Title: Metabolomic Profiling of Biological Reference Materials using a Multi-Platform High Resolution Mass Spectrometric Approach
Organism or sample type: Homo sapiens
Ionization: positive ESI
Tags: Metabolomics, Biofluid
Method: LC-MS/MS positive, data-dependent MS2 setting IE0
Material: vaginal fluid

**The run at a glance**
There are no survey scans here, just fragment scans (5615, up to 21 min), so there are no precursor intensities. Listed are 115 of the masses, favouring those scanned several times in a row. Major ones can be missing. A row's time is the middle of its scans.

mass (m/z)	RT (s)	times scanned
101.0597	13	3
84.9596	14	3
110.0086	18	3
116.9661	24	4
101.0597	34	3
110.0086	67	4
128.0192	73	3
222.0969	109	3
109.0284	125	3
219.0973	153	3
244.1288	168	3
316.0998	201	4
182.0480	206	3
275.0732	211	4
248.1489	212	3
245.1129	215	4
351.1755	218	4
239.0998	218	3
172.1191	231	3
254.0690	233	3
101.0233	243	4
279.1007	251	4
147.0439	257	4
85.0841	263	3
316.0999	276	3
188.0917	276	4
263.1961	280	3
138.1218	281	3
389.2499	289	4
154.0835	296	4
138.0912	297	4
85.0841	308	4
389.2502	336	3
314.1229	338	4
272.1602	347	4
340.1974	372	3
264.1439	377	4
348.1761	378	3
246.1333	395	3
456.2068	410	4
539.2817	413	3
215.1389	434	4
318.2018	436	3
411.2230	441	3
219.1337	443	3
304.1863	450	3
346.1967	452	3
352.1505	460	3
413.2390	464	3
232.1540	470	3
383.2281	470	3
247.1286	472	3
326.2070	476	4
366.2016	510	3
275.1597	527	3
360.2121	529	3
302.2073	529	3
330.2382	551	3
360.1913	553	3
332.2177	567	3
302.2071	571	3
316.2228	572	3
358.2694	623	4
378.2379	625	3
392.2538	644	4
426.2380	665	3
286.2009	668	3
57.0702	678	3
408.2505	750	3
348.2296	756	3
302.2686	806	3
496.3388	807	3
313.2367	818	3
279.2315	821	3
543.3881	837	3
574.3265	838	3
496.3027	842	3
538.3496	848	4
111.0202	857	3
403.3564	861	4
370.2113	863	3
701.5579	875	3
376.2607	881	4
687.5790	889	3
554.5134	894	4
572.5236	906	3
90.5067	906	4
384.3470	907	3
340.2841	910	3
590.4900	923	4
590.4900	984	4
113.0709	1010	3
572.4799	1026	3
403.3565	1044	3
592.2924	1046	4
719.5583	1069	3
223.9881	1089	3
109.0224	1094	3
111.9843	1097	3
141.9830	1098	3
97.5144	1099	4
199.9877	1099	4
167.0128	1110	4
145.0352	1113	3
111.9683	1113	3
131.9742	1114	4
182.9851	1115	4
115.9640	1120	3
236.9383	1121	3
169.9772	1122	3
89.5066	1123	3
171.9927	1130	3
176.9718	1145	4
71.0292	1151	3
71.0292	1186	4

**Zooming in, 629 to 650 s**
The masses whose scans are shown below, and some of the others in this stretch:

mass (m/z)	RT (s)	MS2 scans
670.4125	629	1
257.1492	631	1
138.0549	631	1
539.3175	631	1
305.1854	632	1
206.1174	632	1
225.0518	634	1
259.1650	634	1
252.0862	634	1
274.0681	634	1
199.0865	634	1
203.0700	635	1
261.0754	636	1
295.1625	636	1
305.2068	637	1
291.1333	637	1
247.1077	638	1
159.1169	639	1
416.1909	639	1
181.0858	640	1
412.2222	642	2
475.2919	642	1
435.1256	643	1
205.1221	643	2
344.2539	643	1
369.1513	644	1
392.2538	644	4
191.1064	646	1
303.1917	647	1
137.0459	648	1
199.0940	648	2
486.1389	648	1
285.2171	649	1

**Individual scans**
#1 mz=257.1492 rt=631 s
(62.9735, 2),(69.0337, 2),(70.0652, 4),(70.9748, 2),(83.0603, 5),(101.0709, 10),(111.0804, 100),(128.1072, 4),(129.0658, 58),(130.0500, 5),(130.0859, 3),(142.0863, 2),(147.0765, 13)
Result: Ion C12H21N2O4+, likely [M+H]+ of C12H20N2O4; structure open. Confidence 0.97. Likely class: Carboxylic acids and derivatives.
Assigned peaks:
147.0765 C5H11N2O3+ (loss of C7H10O)
130.0500 C5H8NO3+ (loss of C7H13NO)
129.0658 C5H9N2O2+ (loss of C7H12O2)
111.0804 C7H11O+ (loss of C5H10N2O3)
101.0709 C4H9N2O+ (loss of C8H12O3)
83.0603 C4H7N2+ (loss of C8H14O4)

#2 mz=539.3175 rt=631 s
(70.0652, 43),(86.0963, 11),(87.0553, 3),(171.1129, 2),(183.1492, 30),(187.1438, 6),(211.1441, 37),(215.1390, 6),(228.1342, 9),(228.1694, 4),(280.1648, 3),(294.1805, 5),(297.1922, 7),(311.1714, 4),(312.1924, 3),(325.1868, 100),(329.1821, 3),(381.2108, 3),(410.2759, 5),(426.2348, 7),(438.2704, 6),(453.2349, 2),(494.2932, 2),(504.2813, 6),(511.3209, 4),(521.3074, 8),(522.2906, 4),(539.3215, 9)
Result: Ion C25H43N6O7+, likely [M+H]+ of C25H42N6O7; structure open. Confidence 1.00. Likely class: Carboxylic acids and derivatives.
Assigned peaks:
539.3215 C25H43N6O7+ (precursor)
521.3074 C25H41N6O6+ (loss of H2O)
504.2813 C25H38N5O6+ (loss of H2O + NH3)
438.2704 C21H36N5O5+ (loss of C4H7NO2)
426.2348 C19H32N5O6+ (loss of C6H11NO)
410.2759 C20H36N5O4+ (loss of C5H7NO3)
325.1868 C15H25N4O4+
297.1922 C14H25N4O3+
294.1805 C15H24N3O3+
228.1342 C10H18N3O3+
215.1390 C10H19N2O3+
211.1441 C11H19N2O2+
187.1438 C9H19N2O2+
183.1492 C10H19N2O+
86.0963 C5H12N+
70.0652 C4H8N+

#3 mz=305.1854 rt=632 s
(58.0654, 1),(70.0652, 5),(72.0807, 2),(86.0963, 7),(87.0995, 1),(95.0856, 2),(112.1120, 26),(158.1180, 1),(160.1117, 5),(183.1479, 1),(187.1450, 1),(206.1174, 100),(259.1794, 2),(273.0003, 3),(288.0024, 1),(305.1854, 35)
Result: Ion C17H25N2O3+, likely [M+H]+ of C17H24N2O3; structure open. Confidence 0.88.
Assigned peaks:
305.1854 C17H25N2O3+ (precursor)
206.1174 C12H16NO2+ (loss of C5H9NO)
160.1117 C11H14N+ (loss of C6H11NO3)
112.1120 C7H14N+ (loss of C10H11NO3)
86.0963 C5H12N+
70.0652 C4H8N+
Candidates for C17H24N2O3 [M+H]+, with the chance of each:
CC(C)C1NC(C)(C)N(C(Cc2ccccc2)C(=O)O)C1=O (in silico) (13%)
something else (87%)

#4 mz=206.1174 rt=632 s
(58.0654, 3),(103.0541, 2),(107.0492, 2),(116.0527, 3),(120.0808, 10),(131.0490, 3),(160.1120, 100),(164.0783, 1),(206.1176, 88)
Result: Ion formula C12H16NO2+; adduct and structure open. Confidence 1.00. Likely class: Carboxylic acids and derivatives.
Assigned peaks:
206.1176 C12H16NO2+ (precursor)
160.1120 C11H14N+ (loss of CH2O2)
120.0808 C8H10N+ (loss of C4H6O2)

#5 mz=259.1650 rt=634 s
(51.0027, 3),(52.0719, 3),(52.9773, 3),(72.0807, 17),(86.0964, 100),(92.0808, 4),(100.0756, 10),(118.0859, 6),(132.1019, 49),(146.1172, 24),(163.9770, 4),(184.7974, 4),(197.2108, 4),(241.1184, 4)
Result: Ion C12H23N2O4+, likely [M+H]+ of C12H22N2O4; structure open. Confidence 0.96. Likely class: Carboxylic acids and derivatives.
Assigned peaks:
146.1172 C7H16NO2+ (loss of C5H7NO2)
132.1019 C6H14NO2+ (loss of C6H9NO2)
118.0859 C5H12NO2+ (loss of C7H11NO2)
100.0756 C5H10NO+ (loss of C7H13NO3)
86.0964 C5H12N+ (loss of C7H11NO4)
72.0807 C4H10N+ (loss of C8H13NO4)
Candidates for C12H22N2O4 [M+H]+, with the chance of each:
CCC(C)C(NC(=O)C(NC=O)C(C)C)C(=O)O (in silico) (7%)
CCC(C)C(NC=O)C(=O)NC(C(=O)O)C(C)C (in silico) (3%)
something else (90%)

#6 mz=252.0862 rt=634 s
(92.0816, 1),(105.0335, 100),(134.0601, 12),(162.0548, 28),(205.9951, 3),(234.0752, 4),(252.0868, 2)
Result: Ion C12H14NO5+, likely [M+H]+ of C12H13NO5; structure open. Confidence 1.00.
Assigned peaks:
252.0868 C12H14NO5+ (precursor)
234.0752 C12H12NO4+ (loss of H2O)
162.0548 C9H8NO2+ (loss of C3H6O3)
134.0601 C8H8NO+ (loss of C4H6O4)
105.0335 C7H5O+ (loss of C5H9NO4)
Candidates for C12H13NO5 [M+H]+, with the chance of each:
CC(OC(=O)CNC(=O)c1ccccc1)C(=O)O (in silico) (15%)
something else (85%)

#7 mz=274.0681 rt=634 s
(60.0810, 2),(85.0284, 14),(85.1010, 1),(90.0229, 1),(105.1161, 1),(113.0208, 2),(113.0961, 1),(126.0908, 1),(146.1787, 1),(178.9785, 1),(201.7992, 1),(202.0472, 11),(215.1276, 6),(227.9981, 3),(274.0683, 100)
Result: Comes out with scan 6, and the two masses fit one molecule, C12H13NO5, as [M+H]+ there and [M+Na]+ here. That would make the ion C12H13NNaO5+.
Assigned peaks:
274.0683 C12H13NNaO5+ (precursor)
202.0472 C9H9NNaO3+ (loss of C3H4O2)
113.0208 C3H6NaO3+ (loss of C9H7NO2)
85.0284 C4H5O2+ (loss of C8H8NNaO3)

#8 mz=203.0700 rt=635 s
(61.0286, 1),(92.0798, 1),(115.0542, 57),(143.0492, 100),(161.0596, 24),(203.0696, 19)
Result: Ion formula C12H11O3+; adduct and structure open. Confidence 1.00.
Assigned peaks:
203.0696 C12H11O3+ (precursor)
161.0596 C10H9O2+ (loss of C2H2O)
143.0492 C10H7O+ (loss of C2H4O2)
115.0542 C9H7+ (loss of C3H4O3)

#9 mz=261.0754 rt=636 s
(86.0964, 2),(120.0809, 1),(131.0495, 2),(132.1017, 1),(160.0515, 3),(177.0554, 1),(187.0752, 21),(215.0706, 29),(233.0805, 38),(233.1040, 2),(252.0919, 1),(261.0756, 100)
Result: Ion formula C14H13O5+; adduct and structure open. Confidence 0.99.
Assigned peaks:
261.0756 C14H13O5+ (precursor)
233.0805 C13H13O4+ (loss of CO)
215.0706 C13H11O3+ (loss of CH2O2)
187.0752 C12H11O2+ (loss of C2H2O3)
131.0495 C9H7O+ (loss of C5H6O4)

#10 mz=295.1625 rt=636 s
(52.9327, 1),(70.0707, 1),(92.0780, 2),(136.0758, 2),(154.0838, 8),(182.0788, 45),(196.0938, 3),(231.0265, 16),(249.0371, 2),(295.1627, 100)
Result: Ion C13H24N2NaO4+, likely [M+Na]+ of C13H24N2O4; structure open. Confidence 0.93. Likely class: Carboxylic acids and derivatives.
Assigned peaks:
295.1627 C13H24N2NaO4+ (precursor)
196.0938 C8H15NNaO3+ (loss of C5H9NO)
182.0788 C7H13NNaO3+ (loss of C6H11NO)
154.0838 C6H13NNaO2+ (loss of C7H11NO2)
136.0758 C8H10NO+

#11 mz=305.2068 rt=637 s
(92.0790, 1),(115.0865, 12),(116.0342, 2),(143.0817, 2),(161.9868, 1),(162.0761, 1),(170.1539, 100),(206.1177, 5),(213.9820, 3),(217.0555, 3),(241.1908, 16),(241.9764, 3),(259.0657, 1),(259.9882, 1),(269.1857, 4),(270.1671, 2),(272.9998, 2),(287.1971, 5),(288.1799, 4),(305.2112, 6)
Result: [M+H]+ of C14H28N2O5; best candidate, uncertain: CCCCCCCC(=O)NCCN(CC(=O)O)C(O)CO. Confidence 0.60.
Assigned peaks:
288.1799 C14H26NO5+ (loss of NH3)
287.1971 C14H27N2O4+ (loss of H2O)
269.1857 C14H25N2O3+ (loss of 2 H2O)
241.1908 C13H25N2O2+ (loss of CH2O2 + H2O)
206.1177 C12H16NO2+
170.1539 C10H20NO+ (loss of C4H9NO4)
115.0865 C5H11N2O+ (loss of C9H18O4)
Candidates for C14H28N2O5 [M+H]+, with the chance of each:
CCCCCCCC(=O)NCCN(CC(=O)O)C(O)CO (60%)
something else (40%)

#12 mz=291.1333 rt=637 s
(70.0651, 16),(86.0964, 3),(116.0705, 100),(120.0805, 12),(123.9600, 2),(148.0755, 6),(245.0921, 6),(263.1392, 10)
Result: Ion C15H19N2O4+, likely [M+H]+ of C15H18N2O4; structure open. Confidence 0.84. Likely class: Carboxylic acids and derivatives.
Assigned peaks:
263.1392 C14H19N2O3+ (loss of CO)
245.0921 C13H13N2O3+ (loss of C2H6O)
148.0755 C9H10NO+ (loss of C6H9NO3)
120.0805 C8H10N+ (loss of C7H9NO4)
116.0705 C5H10NO2+ (loss of C10H9NO2)
70.0651 C4H8N+
Candidates for C15H18N2O4 [M+H]+, with the chance of each:
CC(=O)NC(C(=O)N1CCCC1C(=O)O)c1ccccc1 (9%)
O=CNC(Cc1ccccc1)C(=O)N1CCCC1C(=O)O (in silico) (6%)
O=C(Cc1ccccc1)NCC(=O)N1CCCC1C(=O)O (in silico) (3%)
something else (82%)

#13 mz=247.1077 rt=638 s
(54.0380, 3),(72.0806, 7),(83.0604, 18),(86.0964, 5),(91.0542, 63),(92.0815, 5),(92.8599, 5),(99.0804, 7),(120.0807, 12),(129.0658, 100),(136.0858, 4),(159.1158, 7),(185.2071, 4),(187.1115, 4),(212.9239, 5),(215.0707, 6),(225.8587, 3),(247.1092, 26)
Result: Ion C13H15N2O3+, likely [M+H]+ of C13H14N2O3; structure open. Confidence 0.84. Likely class: Carboxylic acids and derivatives.
Assigned peaks:
247.1092 C13H15N2O3+ (precursor)
159.1158 C12H15+ (loss of CN2O3)
129.0658 C5H9N2O2+ (loss of C8H6O)
120.0807 C8H10N+ (loss of C5H5NO3)
99.0804 C6H11O+ (loss of C7H4N2O2)
91.0542 C7H7+ (loss of C6H8N2O3)
83.0604 C4H7N2+ (loss of C9H8O3)
72.0806 C4H10N+ (loss of C9H5NO3)
Candidates, with the chance of each:
4-cyano-2-[(2-phenylacetyl)amino]butanoic acid, N#CCCC(NC(=O)Cc1ccccc1)C(=O)O as [M+H]+ (24%)
Antineoplaston A10, O=C1CCC(NC(=O)Cc2ccccc2)C(=O)N1 as [M+H]+ (7%)
Phenylacetylglutamine, NC(=O)CCC(NC(=O)Cc1ccccc1)C(=O)O as [M+H-H2O]+ (6%)
something else (63%)

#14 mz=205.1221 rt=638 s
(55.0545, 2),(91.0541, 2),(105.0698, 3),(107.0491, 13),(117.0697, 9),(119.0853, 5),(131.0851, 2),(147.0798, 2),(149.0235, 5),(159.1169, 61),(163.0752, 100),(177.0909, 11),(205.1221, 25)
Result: Ion formula C13H17O2+; adduct and structure open. Confidence 1.00. Likely class: Phenylpropanoic acids. Possibly formed in the source.
Assigned peaks:
205.1221 C13H17O2+ (precursor)
177.0909 C11H13O2+ (loss of C2H4)
163.0752 C10H11O2+ (loss of C3H6)
159.1169 C12H15+ (loss of CH2O2)
119.0853 C9H11+ (loss of C4H6O2)
117.0697 C9H9+ (loss of C4H8O2)
107.0491 C7H7O+ (loss of C6H10O)

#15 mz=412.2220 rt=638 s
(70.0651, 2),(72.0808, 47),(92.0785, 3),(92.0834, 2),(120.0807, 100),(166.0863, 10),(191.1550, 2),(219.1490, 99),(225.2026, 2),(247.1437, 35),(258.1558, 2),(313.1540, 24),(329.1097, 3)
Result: Ion C23H30N3O4+, likely [M+H]+ of C23H29N3O4; structure open. Confidence 0.99.
Assigned peaks:
313.1540 C18H21N2O3+ (loss of C5H9NO)
247.1437 C14H19N2O2+ (loss of C9H11NO2)
219.1490 C13H19N2O+ (loss of C10H11NO3)
166.0863 C9H12NO2+
120.0807 C8H10N+
72.0808 C4H10N+

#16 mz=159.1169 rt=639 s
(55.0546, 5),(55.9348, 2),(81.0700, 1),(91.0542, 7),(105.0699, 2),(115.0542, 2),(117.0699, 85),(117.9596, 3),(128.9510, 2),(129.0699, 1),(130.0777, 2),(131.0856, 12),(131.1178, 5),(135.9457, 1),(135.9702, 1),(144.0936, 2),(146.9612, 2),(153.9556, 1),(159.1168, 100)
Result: Ion formula C12H15+; adduct and structure open. Possibly formed in the source. Confidence 0.99.
Assigned peaks:
159.1168 C12H15+ (precursor)
131.0856 C10H11+ (loss of C2H4)
117.0699 C9H9+ (loss of C3H6)
91.0542 C7H7+ (loss of C5H8)
55.0546 C4H7+ (loss of C8H8)

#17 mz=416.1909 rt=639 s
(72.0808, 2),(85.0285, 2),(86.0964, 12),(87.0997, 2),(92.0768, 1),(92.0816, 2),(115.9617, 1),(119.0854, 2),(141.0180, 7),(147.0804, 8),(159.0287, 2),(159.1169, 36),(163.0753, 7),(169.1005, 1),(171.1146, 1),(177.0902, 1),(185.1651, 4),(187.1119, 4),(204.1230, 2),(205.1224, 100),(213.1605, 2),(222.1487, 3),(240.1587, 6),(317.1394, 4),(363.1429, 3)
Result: Ion C19H30NO9+, likely [M+NH4]+ of C19H26O9; structure open. Confidence 0.96.
Assigned peaks:
240.1587 C13H22NO3+ (loss of C6H8O6)
205.1224 C13H17O2+
187.1119 C13H15O+
163.0753 C10H11O2+
159.1169 C12H15+
147.0804 C10H11O+
141.0180 C6H5O4+

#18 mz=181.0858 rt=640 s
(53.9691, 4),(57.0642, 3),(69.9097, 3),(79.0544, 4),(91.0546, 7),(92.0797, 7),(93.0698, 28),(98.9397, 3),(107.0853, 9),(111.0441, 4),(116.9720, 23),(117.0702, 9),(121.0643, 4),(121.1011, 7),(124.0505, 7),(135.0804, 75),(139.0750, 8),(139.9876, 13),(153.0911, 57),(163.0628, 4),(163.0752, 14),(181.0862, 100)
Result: Ion formula C10H13O3+; adduct and structure open. Confidence 1.00.
Assigned peaks:
181.0862 C10H13O3+ (precursor)
163.0752 C10H11O2+ (loss of H2O)
153.0911 C9H13O2+ (loss of CO)
139.0750 C8H11O2+ (loss of C2H2O)
135.0804 C9H11O+ (loss of CH2O2)
121.0643 C8H9O+ (loss of C2H4O2)
117.0702 C9H9+ (loss of CH2O2 + H2O)
111.0441 C6H7O2+ (loss of C4H6O)
107.0853 C8H11+ (loss of C2H2O3)
93.0698 C7H9+ (loss of C3H4O3)
91.0546 C7H7+ (loss of C3H6O3)
79.0544 C6H7+ (loss of C4H6O3)

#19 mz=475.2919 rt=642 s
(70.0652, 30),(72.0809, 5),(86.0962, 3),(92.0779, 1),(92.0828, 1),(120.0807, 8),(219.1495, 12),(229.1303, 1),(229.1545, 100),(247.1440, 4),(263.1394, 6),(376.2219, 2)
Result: Ion C25H39N4O5+, likely [M+H]+ of C25H38N4O5; structure open. Confidence 0.98. Likely class: Polypeptides.
Assigned peaks:
263.1394 C14H19N2O3+
229.1545 C11H21N2O3+
219.1495 C13H19N2O+
120.0807 C8H10N+
72.0809 C4H10N+
70.0652 C4H8N+
Candidates for C25H38N4O5 [M+H]+, with the chance of each:
CCC(C)C(NC(=O)C1CCCN1C(=O)C(Cc1ccccc1)NC(=O)C(N)C(C)C)C(=O)O (in silico) (8%)
CC(C)CC(NC(=O)C1CCCN1C(=O)C(Cc1ccccc1)NC(=O)C(N)C(C)C)C(=O)O (in silico) (7%)
something else (85%)

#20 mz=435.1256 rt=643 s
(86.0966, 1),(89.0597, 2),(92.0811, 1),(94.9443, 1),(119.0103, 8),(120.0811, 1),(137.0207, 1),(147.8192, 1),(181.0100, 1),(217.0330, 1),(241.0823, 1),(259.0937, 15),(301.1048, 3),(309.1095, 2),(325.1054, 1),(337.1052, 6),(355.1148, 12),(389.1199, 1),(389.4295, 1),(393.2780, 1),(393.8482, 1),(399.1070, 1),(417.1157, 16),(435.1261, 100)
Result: Ion C19H24NaO10+, likely [M+Na]+ of C19H24O10; structure open. Confidence 0.74.
Assigned peaks:
435.1261 C19H24NaO10+ (precursor)
417.1157 C19H22NaO9+ (loss of H2O)
389.1199 C18H22NaO8+ (loss of CH2O2)
355.1148 C18H20NaO6+ (loss of CH4O4)
325.1054 C17H18NaO5+ (loss of C2H6O5)
309.1095 C17H18NaO4+ (loss of C2H6O6)
301.1048 C15H18NaO5+ (loss of C4H6O5)
259.0937 C13H16NaO4+ (loss of C6H8O6)
181.0100 C6H6NaO5+
137.0207 C5H6NaO3+
119.0103 C5H4NaO2+
89.0597 C4H9O2+

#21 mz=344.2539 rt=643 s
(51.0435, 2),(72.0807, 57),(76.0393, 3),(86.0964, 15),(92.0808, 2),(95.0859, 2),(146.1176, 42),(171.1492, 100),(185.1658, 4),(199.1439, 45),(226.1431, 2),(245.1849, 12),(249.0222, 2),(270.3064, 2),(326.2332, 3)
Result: Ion C17H34N3O4+, likely [M+H]+ of C17H33N3O4; structure open. Confidence 0.98. Likely class: Polypeptides.
Assigned peaks:
245.1849 C12H25N2O3+ (loss of C5H9NO)
199.1439 C10H19N2O2+ (loss of C7H15NO2)
171.1492 C9H19N2O+ (loss of C8H15NO3)
146.1176 C7H16NO2+ (loss of C10H18N2O2)
86.0964 C5H12N+
72.0807 C4H10N+
Candidates for C17H33N3O4 [M+H]+, with the chance of each:
CCC(C)C(NC(=O)C(NC(=O)C(N)C(C)C)C(C)C)C(=O)OC (in silico) (10%)
something else (90%)

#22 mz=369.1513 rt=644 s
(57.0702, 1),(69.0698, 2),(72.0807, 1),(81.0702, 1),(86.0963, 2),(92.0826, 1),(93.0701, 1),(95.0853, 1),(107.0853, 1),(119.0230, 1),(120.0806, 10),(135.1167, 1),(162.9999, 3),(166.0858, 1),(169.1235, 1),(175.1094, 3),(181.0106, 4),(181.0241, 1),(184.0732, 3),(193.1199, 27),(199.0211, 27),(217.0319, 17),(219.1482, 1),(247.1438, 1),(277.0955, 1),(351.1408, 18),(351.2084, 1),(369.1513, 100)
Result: Precursor loses H2O to 351.1408, C6H8O6 to 193.1199. By mass alone: 135.1167 C10H15+, 120.0806 C8H10N+, 86.0963 C5H12N+, 69.0698 C5H9+. No confident formula. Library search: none.

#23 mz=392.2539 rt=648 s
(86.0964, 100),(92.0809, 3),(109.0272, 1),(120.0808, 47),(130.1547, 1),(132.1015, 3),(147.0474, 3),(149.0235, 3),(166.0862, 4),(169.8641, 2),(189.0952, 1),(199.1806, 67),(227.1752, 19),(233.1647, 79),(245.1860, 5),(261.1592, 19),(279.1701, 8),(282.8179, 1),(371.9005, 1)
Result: Ion C21H34N3O4+, likely [M+H]+ of C21H33N3O4; structure open. Confidence 0.98. Likely class: Polypeptides.
Assigned peaks:
279.1701 C15H23N2O3+ (loss of C6H11NO)
261.1592 C15H21N2O2+ (loss of C6H13NO2)
245.1860 C12H25N2O3+ (loss of C9H9NO)
233.1647 C14H21N2O+ (loss of C7H13NO3)
227.1752 C12H23N2O2+ (loss of C9H11NO2)
199.1806 C11H23N2O+ (loss of C10H11NO3)
166.0862 C9H12NO2+
120.0808 C8H10N+
86.0964 C5H12N+
Candidates for C21H33N3O4 [M+H]+, with the chance of each:
Leu-Leu-Phe, CC(C)CC(N)C(=O)NC(CC(C)C)C(=O)NC(Cc1ccccc1)C(=O)O (14%)
Ile-Leu-Phe, CCC(C)C(N)C(=O)NC(CC(C)C)C(=O)NC(Cc1ccccc1)C(=O)O (5%)
Ile-Ile-Phe, CCC(C)C(N)C(=O)NC(C(=O)NC(Cc1ccccc1)C(=O)O)C(C)CC (4%)
Leu-Ile-Phe, CCC(C)C(NC(=O)C(N)CC(C)C)C(=O)NC(Cc1ccccc1)C(=O)O (3%)
something else (74%)

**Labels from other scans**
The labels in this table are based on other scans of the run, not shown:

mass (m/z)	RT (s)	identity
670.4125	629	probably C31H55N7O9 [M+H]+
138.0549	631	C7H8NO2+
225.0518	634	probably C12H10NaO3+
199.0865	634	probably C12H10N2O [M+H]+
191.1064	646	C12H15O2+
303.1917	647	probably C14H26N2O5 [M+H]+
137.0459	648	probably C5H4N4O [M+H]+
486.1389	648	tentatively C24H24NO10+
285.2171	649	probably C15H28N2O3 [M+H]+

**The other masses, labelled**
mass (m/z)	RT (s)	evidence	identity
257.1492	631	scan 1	probably C12H20N2O4 [M+H]+
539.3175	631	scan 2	probably C25H42N6O7 [M+H]+
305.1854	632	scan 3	probably C17H24N2O3 [M+H]+
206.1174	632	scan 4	C12H16NO2+
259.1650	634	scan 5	probably C12H22N2O4 [M+H]+
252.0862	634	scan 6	probably C12H13NO5 [M+H]+
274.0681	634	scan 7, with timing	probably [M+Na]+ of the molecule that gives 252.0862 (C12H13NO5)
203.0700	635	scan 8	C12H11O3+
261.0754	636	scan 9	C14H13O5+
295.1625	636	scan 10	probably C13H24N2O4 [M+Na]+
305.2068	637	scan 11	tentatively CCCCCCCC(=O)NCCN(CC(=O)O)C(O)CO, C14H28N2O5 [M+H]+
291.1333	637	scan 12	probably C15H18N2O4 [M+H]+
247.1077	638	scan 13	probably C13H14N2O3 [M+H]+
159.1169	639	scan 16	C12H15+
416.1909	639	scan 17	probably C19H26O9 [M+NH4]+
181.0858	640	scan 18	C10H13O3+
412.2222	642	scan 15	probably C23H29N3O4 [M+H]+
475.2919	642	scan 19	probably C25H38N4O5 [M+H]+
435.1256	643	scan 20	probably C19H24O10 [M+Na]+
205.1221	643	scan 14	C13H17O2+
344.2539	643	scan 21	probably C17H33N3O4 [M+H]+
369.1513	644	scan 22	unknown
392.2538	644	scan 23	probably C21H33N3O4 [M+H]+
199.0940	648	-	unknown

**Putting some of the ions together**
- At 634 s, 2 masses probably come from one molecule, C12H13NO5: 252.0862 [M+H]+ and 274.0681 [M+Na]+.